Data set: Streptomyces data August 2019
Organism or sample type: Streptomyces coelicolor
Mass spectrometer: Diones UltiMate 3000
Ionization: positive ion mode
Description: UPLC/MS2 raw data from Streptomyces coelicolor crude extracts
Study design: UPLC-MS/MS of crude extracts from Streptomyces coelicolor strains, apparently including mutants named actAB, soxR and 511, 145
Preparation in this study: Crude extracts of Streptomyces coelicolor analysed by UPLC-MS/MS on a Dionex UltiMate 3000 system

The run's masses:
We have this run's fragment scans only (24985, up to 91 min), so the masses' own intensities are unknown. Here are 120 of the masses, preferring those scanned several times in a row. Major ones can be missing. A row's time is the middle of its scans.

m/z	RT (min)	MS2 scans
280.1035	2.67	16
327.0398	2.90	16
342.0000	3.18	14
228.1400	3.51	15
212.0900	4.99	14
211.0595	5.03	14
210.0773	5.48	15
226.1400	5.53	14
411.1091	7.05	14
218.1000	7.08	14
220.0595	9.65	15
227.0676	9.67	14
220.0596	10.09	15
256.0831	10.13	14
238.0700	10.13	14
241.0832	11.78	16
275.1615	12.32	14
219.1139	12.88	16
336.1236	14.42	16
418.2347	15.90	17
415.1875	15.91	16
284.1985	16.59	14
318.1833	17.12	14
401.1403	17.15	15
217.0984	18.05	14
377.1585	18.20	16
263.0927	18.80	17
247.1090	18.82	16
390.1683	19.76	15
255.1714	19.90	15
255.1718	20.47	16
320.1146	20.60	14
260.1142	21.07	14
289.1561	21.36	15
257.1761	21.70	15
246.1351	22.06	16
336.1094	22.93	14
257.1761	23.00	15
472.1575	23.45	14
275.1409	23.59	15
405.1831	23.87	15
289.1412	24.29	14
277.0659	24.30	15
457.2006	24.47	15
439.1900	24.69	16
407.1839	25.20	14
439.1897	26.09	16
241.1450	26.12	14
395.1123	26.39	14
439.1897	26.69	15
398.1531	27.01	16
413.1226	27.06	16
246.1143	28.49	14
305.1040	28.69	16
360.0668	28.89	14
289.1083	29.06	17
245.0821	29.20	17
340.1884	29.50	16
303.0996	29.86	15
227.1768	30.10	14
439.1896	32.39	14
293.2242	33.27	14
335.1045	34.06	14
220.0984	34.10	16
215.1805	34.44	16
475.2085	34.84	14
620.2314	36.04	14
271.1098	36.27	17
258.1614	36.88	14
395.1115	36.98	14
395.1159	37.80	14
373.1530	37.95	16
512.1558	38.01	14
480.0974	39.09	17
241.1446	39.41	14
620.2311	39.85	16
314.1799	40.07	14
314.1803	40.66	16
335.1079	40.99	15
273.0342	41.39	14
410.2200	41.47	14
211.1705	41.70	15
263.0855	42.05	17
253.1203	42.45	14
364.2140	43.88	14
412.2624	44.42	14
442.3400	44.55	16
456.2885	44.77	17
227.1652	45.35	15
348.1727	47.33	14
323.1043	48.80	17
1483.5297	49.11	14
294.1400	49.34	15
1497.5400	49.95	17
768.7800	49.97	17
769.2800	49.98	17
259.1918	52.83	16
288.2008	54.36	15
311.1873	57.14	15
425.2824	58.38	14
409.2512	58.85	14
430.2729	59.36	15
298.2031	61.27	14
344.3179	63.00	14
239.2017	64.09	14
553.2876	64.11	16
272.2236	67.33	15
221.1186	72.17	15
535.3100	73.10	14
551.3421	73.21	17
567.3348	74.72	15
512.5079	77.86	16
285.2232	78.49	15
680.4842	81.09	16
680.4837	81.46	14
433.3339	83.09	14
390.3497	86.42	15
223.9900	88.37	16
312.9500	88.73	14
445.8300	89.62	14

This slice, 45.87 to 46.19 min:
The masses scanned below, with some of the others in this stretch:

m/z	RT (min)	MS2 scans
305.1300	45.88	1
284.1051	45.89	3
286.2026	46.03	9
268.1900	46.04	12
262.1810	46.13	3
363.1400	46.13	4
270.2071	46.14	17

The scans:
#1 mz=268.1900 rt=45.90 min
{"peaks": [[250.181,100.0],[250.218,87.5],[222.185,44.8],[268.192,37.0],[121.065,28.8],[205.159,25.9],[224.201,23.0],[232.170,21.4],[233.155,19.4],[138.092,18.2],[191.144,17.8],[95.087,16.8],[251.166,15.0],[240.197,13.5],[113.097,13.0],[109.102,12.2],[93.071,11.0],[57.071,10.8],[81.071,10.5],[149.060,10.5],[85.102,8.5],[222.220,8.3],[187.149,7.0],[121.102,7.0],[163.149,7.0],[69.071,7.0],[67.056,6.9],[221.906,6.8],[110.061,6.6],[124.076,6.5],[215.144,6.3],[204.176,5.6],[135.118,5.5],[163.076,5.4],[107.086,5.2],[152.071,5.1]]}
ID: Tentative composition C15H26NO3+. Confidence 0.80.
Peaks:
268.192 C15H26NO3+ precursor
251.166 C15H23O3+
250.181 C15H24NO2+
240.197 C14H26NO2+
233.155 C15H21O2+
232.170 C15H22NO+
224.201 C14H26NO+
222.185 C14H24NO+
215.144 C15H19O+
205.159 C14H21O+
204.176 C14H22N+
191.144 C13H19O+
187.149 C14H19+
163.149 C12H19+
152.071 C8H10NO2+
138.092 C8H12NO+
135.118 C10H15+
124.076 C7H10NO+
121.102 C9H13+
121.065 C8H9O+
113.097 C7H13O+
110.061 C6H8NO+
109.102 C8H13+
107.086 C8H11+
95.087 C7H11+
93.071 C7H9+
85.102 C6H13+
81.071 C6H9+
69.071 C5H9+
57.071 C4H9+

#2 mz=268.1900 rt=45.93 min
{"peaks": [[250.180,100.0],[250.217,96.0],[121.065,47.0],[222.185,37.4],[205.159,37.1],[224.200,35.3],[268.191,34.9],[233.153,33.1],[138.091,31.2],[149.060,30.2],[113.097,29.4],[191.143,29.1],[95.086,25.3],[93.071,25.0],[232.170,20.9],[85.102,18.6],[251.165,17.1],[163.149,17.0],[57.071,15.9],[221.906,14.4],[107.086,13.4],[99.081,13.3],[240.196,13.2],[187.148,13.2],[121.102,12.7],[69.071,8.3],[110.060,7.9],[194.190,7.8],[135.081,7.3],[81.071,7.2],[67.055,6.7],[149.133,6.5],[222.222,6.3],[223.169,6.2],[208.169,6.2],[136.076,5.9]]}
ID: Neutral losses: CO2 to 224.200. Fragments with one fitting formula: 163.149 C12H19+, 149.133 C11H17+, 136.076 C8H10NO+, 121.102 C9H13+, 113.097 C7H13O+, 107.086 C8H11+, 99.081 C6H11O+, 95.086 C7H11+, 93.071 C7H9+, 85.102 C6H13+, 81.071 C6H9+, 69.071 C5H9+, 67.055 C5H7+, 57.071 C4H9+.

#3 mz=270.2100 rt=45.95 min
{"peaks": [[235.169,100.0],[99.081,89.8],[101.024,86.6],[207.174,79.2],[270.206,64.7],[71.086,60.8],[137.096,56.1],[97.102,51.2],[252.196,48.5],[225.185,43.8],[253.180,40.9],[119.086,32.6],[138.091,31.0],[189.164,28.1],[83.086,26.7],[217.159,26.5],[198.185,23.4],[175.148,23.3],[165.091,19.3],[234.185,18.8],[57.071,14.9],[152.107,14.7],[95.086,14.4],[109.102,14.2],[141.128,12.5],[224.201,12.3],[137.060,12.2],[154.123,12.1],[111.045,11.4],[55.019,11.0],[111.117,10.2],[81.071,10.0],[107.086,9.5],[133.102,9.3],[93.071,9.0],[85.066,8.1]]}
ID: Tentative composition C15H28NO3+. Confidence 0.79.
Peaks:
270.206 C15H28NO3+ precursor
253.180 C15H25O3+
252.196 C15H26NO2+
235.169 C15H23O2+
234.185 C15H24NO+
225.185 C14H25O2+
224.201 C14H26NO+
217.159 C15H21O+
207.174 C14H23O+
198.185 C12H24NO+
189.164 C14H21+
175.148 C13H19+
154.123 C9H16NO+
152.107 C9H14NO+
141.128 C9H17O+
138.091 C8H12NO+
137.096 C9H13O+
137.060 C8H9O2+
133.102 C10H13+
119.086 C9H11+
111.117 C8H15+
111.045 C6H7O2+
109.102 C8H13+
107.086 C8H11+
101.024 C4H5O3+
99.081 C6H11O+
97.102 C7H13+
95.086 C7H11+
93.071 C7H9+
85.066 C5H9O+
83.086 C6H11+
81.071 C6H9+
71.086 C5H11+
55.019 C3H3O+

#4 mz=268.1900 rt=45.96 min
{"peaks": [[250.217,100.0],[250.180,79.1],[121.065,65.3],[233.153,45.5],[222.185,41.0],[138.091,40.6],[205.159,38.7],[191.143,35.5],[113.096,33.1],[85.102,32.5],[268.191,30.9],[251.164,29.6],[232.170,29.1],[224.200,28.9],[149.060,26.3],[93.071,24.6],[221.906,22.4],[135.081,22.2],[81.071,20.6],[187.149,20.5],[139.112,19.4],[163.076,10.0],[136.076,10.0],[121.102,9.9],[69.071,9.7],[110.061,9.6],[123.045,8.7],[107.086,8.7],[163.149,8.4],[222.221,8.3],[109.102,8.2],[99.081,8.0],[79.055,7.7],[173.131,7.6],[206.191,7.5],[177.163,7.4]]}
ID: Tentative composition C15H26NO3+. Confidence 0.80.
Peaks:
268.191 C15H26NO3+ precursor
251.164 C15H23O3+
250.180 C15H24NO2+
233.153 C15H21O2+
232.170 C15H22NO+
224.200 C14H26NO+
222.185 C14H24NO+
206.191 C14H24N+
205.159 C14H21O+
191.143 C13H19O+
187.149 C14H19+
163.149 C12H19+
139.112 C9H15O+
138.091 C8H12NO+
136.076 C8H10NO+
135.081 C9H11O+
123.045 C7H7O2+
121.102 C9H13+
121.065 C8H9O+
113.096 C7H13O+
110.061 C6H8NO+
109.102 C8H13+
107.086 C8H11+
99.081 C6H11O+
93.071 C7H9+
85.102 C6H13+
81.071 C6H9+
79.055 C6H7+
69.071 C5H9+

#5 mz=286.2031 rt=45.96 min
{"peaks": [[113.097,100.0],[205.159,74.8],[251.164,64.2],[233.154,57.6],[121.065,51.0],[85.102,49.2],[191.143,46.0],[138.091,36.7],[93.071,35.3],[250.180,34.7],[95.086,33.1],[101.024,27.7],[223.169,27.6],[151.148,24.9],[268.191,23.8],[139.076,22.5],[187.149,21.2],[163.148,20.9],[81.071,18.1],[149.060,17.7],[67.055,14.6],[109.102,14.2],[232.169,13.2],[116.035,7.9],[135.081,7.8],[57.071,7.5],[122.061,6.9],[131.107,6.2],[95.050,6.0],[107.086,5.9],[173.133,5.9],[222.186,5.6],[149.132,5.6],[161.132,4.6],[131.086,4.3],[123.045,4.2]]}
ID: Composition C15H28NO4+; not identified further. Confidence 1.00.
Peaks:
268.191 C15H26NO3+
251.164 C15H23O3+
250.180 C15H24NO2+
233.154 C15H21O2+
232.169 C15H22NO+
223.169 C14H23O2+
222.186 C14H24NO+
205.159 C14H21O+
191.143 C13H19O+
187.149 C14H19+
173.133 C13H17+
163.148 C12H19+
161.132 C12H17+
151.148 C11H19+
149.132 C11H17+
149.060 C9H9O2+
139.076 C8H11O2+
138.091 C8H12NO+
135.081 C9H11O+
131.107 C7H15O2+
131.086 C10H11+
123.045 C7H7O2+
122.061 C7H8NO+
121.065 C8H9O+
116.035 C4H6NO3+
113.097 C7H13O+
109.102 C8H13+
107.086 C8H11+
101.024 C4H5O3+
95.086 C7H11+
95.050 C6H7O+
93.071 C7H9+
85.102 C6H13+
81.071 C6H9+
67.055 C5H7+
57.071 C4H9+

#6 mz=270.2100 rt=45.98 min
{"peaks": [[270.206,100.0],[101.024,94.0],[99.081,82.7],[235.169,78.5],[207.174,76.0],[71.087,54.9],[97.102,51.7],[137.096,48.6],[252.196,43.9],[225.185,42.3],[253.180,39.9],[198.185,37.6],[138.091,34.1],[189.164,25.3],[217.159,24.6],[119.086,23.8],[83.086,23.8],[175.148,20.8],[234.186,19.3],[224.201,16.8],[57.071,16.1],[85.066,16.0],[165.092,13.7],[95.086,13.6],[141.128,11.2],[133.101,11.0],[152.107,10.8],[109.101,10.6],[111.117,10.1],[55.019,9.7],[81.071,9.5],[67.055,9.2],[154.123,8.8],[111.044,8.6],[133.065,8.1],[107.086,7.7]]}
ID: Tentative composition C15H28NO3+. Confidence 0.79.
Peaks:
270.206 C15H28NO3+ precursor
253.180 C15H25O3+
252.196 C15H26NO2+
235.169 C15H23O2+
234.186 C15H24NO+
225.185 C14H25O2+
224.201 C14H26NO+
217.159 C15H21O+
207.174 C14H23O+
198.185 C12H24NO+
189.164 C14H21+
175.148 C13H19+
154.123 C9H16NO+
152.107 C9H14NO+
141.128 C9H17O+
138.091 C8H12NO+
137.096 C9H13O+
133.101 C10H13+
133.065 C9H9O+
119.086 C9H11+
111.117 C8H15+
111.044 C6H7O2+
109.101 C8H13+
107.086 C8H11+
101.024 C4H5O3+
99.081 C6H11O+
97.102 C7H13+
95.086 C7H11+
85.066 C5H9O+
83.086 C6H11+
81.071 C6H9+
71.087 C5H11+
67.055 C5H7+
57.071 C4H9+
55.019 C3H3O+

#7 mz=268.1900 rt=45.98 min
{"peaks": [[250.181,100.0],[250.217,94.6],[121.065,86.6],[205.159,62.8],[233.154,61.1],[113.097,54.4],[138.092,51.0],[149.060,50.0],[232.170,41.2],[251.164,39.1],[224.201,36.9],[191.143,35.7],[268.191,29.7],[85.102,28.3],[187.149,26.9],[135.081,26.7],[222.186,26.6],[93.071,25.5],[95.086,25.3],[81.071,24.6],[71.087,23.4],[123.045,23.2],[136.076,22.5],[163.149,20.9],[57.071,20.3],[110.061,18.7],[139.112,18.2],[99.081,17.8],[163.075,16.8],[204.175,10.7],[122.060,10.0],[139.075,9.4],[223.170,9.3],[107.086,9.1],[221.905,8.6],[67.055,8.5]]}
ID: Tentative composition C15H26NO3+. Confidence 0.80.
Peaks:
268.191 C15H26NO3+ precursor
251.164 C15H23O3+
250.181 C15H24NO2+
233.154 C15H21O2+
232.170 C15H22NO+
224.201 C14H26NO+
223.170 C14H23O2+
222.186 C14H24NO+
205.159 C14H21O+
204.175 C14H22N+
191.143 C13H19O+
187.149 C14H19+
163.149 C12H19+
139.112 C9H15O+
139.075 C8H11O2+
138.092 C8H12NO+
136.076 C8H10NO+
135.081 C9H11O+
123.045 C7H7O2+
122.060 C7H8NO+
121.065 C8H9O+
113.097 C7H13O+
110.061 C6H8NO+
107.086 C8H11+
99.081 C6H11O+
95.086 C7H11+
93.071 C7H9+
85.102 C6H13+
81.071 C6H9+
71.087 C5H11+
67.055 C5H7+
57.071 C4H9+

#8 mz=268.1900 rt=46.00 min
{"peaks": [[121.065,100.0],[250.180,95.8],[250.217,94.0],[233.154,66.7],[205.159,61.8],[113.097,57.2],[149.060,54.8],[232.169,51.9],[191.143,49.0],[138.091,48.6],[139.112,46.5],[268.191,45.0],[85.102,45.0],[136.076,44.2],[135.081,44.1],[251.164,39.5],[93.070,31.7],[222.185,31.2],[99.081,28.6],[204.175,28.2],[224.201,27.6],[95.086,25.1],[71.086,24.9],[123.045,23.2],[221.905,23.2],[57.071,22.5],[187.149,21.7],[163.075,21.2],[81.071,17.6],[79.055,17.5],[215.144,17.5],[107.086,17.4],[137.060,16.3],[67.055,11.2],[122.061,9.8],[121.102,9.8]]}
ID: Tentative composition C15H26NO3+. Confidence 0.80.
Peaks:
268.191 C15H26NO3+ precursor
251.164 C15H23O3+
250.180 C15H24NO2+
233.154 C15H21O2+
232.169 C15H22NO+
224.201 C14H26NO+
222.185 C14H24NO+
215.144 C15H19O+
205.159 C14H21O+
204.175 C14H22N+
191.143 C13H19O+
187.149 C14H19+
139.112 C9H15O+
138.091 C8H12NO+
137.060 C8H9O2+
136.076 C8H10NO+
135.081 C9H11O+
123.045 C7H7O2+
122.061 C7H8NO+
121.102 C9H13+
121.065 C8H9O+
113.097 C7H13O+
107.086 C8H11+
99.081 C6H11O+
95.086 C7H11+
93.070 C7H9+
85.102 C6H13+
81.071 C6H9+
79.055 C6H7+
71.086 C5H11+
67.055 C5H7+
57.071 C4H9+

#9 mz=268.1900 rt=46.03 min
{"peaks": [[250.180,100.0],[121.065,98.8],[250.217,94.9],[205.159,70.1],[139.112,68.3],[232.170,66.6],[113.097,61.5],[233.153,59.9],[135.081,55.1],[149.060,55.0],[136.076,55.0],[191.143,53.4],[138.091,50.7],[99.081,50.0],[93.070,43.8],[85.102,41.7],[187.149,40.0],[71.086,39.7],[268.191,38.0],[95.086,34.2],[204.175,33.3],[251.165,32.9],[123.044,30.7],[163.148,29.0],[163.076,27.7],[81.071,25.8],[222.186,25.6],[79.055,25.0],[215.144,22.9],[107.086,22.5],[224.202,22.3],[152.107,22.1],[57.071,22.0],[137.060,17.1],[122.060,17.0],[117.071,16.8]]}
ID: Neutral losses: H2O + NH3 to 233.153. Fragments with one fitting formula: 163.148 C12H19+, 135.081 C9H11O+, 121.065 C8H9O+, 113.097 C7H13O+, 107.086 C8H11+, 99.081 C6H11O+, 95.086 C7H11+, 93.070 C7H9+, 85.102 C6H13+, 81.071 C6H9+, 79.055 C6H7+, 71.086 C5H11+.

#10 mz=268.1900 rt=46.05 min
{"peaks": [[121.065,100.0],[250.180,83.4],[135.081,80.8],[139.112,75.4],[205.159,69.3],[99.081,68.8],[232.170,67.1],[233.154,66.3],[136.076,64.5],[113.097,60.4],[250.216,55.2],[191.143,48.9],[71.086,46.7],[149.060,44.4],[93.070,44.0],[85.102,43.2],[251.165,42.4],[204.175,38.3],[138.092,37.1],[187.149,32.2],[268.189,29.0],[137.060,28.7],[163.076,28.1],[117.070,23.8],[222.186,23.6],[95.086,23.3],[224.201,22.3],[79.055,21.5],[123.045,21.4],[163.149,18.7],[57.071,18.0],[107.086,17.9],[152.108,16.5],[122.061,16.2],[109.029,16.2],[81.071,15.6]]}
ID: Fragments with one fitting formula: 163.149 C12H19+, 152.108 C9H14NO+, 138.092 C8H12NO+, 123.045 C7H7O2+, 122.061 C7H8NO+, 121.065 C8H9O+, 113.097 C7H13O+, 109.029 C6H5O2+, 107.086 C8H11+, 99.081 C6H11O+, 95.086 C7H11+, 93.070 C7H9+, 85.102 C6H13+, 81.071 C6H9+, 79.055 C6H7+, 71.086 C5H11+, 57.071 C4H9+.

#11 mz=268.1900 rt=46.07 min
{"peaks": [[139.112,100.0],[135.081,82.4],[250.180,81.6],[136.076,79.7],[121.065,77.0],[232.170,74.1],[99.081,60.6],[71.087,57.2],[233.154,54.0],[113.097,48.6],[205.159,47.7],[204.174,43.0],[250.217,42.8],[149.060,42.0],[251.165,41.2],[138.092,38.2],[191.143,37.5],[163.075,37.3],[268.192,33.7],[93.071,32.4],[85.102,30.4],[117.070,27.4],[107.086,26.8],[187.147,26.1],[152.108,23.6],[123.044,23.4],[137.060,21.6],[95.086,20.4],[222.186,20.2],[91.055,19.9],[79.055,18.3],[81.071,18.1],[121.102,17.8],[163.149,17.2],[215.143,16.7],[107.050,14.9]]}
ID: Tentative composition C15H26NO3+. Confidence 0.80.
Peaks:
268.192 C15H26NO3+ precursor
251.165 C15H23O3+
250.180 C15H24NO2+
233.154 C15H21O2+
232.170 C15H22NO+
222.186 C14H24NO+
215.143 C15H19O+
205.159 C14H21O+
204.174 C14H22N+
191.143 C13H19O+
163.149 C12H19+
152.108 C9H14NO+
139.112 C9H15O+
138.092 C8H12NO+
137.060 C8H9O2+
136.076 C8H10NO+
135.081 C9H11O+
123.044 C7H7O2+
121.102 C9H13+
121.065 C8H9O+
117.070 C9H9+
113.097 C7H13O+
107.086 C8H11+
107.050 C7H7O+
99.081 C6H11O+
95.086 C7H11+
93.071 C7H9+
91.055 C7H7+
85.102 C6H13+
81.071 C6H9+
79.055 C6H7+
71.087 C5H11+

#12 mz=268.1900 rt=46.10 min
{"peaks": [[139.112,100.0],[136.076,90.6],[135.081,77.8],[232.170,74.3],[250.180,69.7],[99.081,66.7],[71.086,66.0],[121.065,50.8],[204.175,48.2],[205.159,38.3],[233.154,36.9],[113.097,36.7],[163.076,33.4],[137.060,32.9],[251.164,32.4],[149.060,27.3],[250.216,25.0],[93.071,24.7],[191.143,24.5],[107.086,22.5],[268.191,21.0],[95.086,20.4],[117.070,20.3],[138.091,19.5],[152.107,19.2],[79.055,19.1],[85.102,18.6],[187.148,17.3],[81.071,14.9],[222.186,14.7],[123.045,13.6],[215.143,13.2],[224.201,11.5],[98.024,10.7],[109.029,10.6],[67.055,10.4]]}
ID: C15H26NO3+; most likely C15H25NO3 as [M+H]+. No structure assigned. Confidence 0.71.
Peaks:
268.191 C15H26NO3+ precursor
251.164 C15H23O3+
250.180 C15H24NO2+
233.154 C15H21O2+
232.170 C15H22NO+
224.201 C14H26NO+
222.186 C14H24NO+
215.143 C15H19O+
205.159 C14H21O+
204.175 C14H22N+
191.143 C13H19O+
187.148 C14H19+
152.107 C9H14NO+
139.112 C9H15O+
138.091 C8H12NO+
137.060 C8H9O2+
136.076 C8H10NO+
135.081 C9H11O+
123.045 C7H7O2+
121.065 C8H9O+
117.070 C9H9+
113.097 C7H13O+
109.029 C6H5O2+
107.086 C8H11+
99.081 C6H11O+
98.024 C4H4NO2+
95.086 C7H11+
93.071 C7H9+
85.102 C6H13+
81.071 C6H9+
79.055 C6H7+
71.086 C5H11+
67.055 C5H7+

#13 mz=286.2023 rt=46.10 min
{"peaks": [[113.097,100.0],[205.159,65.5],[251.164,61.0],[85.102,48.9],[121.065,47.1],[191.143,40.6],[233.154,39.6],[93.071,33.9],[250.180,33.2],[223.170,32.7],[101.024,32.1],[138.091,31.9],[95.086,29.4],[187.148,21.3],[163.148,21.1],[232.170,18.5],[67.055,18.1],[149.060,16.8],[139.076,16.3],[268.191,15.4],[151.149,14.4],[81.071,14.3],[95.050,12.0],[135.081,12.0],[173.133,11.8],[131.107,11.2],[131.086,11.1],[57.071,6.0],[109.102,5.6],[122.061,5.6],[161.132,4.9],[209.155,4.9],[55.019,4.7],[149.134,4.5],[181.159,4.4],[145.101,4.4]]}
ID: Composition C15H28NO4+; not identified further. Confidence 1.00.
Peaks:
268.191 C15H26NO3+
251.164 C15H23O3+
250.180 C15H24NO2+
233.154 C15H21O2+
232.170 C15H22NO+
223.170 C14H23O2+
209.155 C13H21O2+
205.159 C14H21O+
191.143 C13H19O+
187.148 C14H19+
181.159 C12H21O+
173.133 C13H17+
163.148 C12H19+
161.132 C12H17+
151.149 C11H19+
149.134 C11H17+
149.060 C9H9O2+
145.101 C11H13+
139.076 C8H11O2+
138.091 C8H12NO+
135.081 C9H11O+
131.107 C7H15O2+
131.086 C10H11+
122.061 C7H8NO+
121.065 C8H9O+
113.097 C7H13O+
109.102 C8H13+
101.024 C4H5O3+
95.086 C7H11+
95.050 C6H7O+
93.071 C7H9+
85.102 C6H13+
81.071 C6H9+
67.055 C5H7+
57.071 C4H9+
55.019 C3H3O+

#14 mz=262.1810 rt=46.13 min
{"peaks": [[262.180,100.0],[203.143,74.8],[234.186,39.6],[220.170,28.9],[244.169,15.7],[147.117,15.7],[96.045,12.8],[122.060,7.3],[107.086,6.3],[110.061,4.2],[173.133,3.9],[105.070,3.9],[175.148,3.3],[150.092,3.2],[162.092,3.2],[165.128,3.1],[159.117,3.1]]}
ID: Composition C16H24NO2+; not identified further. Confidence 0.98.
Peaks:
262.180 C16H24NO2+ precursor
244.169 C16H22NO+
234.186 C15H24NO+
220.170 C14H22NO+
203.143 C14H19O+
175.148 C13H19+
173.133 C13H17+
165.128 C11H17O+
162.092 C10H12NO+
159.117 C12H15+
150.092 C9H12NO+
147.117 C11H15+
122.060 C7H8NO+
110.061 C6H8NO+
107.086 C8H11+
105.070 C8H9+
96.045 C5H6NO+

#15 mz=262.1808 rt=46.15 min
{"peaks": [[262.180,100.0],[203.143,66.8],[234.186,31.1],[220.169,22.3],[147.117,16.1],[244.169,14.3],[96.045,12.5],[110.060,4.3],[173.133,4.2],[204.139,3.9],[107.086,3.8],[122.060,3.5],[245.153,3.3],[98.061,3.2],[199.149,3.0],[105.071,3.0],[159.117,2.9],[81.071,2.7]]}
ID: Composition C16H24NO2+; not identified further. Confidence 0.98.
Peaks:
262.180 C16H24NO2+ precursor
245.153 C16H21O2+
244.169 C16H22NO+
234.186 C15H24NO+
220.169 C14H22NO+
204.139 C13H18NO+
203.143 C14H19O+
199.149 C15H19+
173.133 C13H17+
159.117 C12H15+
147.117 C11H15+
122.060 C7H8NO+
110.060 C6H8NO+
107.086 C8H11+
105.071 C8H9+
98.061 C5H8NO+
96.045 C5H6NO+
81.071 C6H9+

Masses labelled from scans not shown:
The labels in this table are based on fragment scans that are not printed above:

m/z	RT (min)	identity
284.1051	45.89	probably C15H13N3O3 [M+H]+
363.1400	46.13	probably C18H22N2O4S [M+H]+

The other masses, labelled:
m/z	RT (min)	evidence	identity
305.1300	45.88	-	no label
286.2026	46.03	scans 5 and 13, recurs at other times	C15H28NO4+ (perhaps background, or a peak's tail)
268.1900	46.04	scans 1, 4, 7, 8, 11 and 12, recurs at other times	probably C15H25NO3 [M+H]+ (perhaps background, or a peak's tail)
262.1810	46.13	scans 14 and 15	C16H24NO2+
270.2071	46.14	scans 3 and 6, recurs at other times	tentatively C15H28NO3+ (perhaps background, or a peak's tail)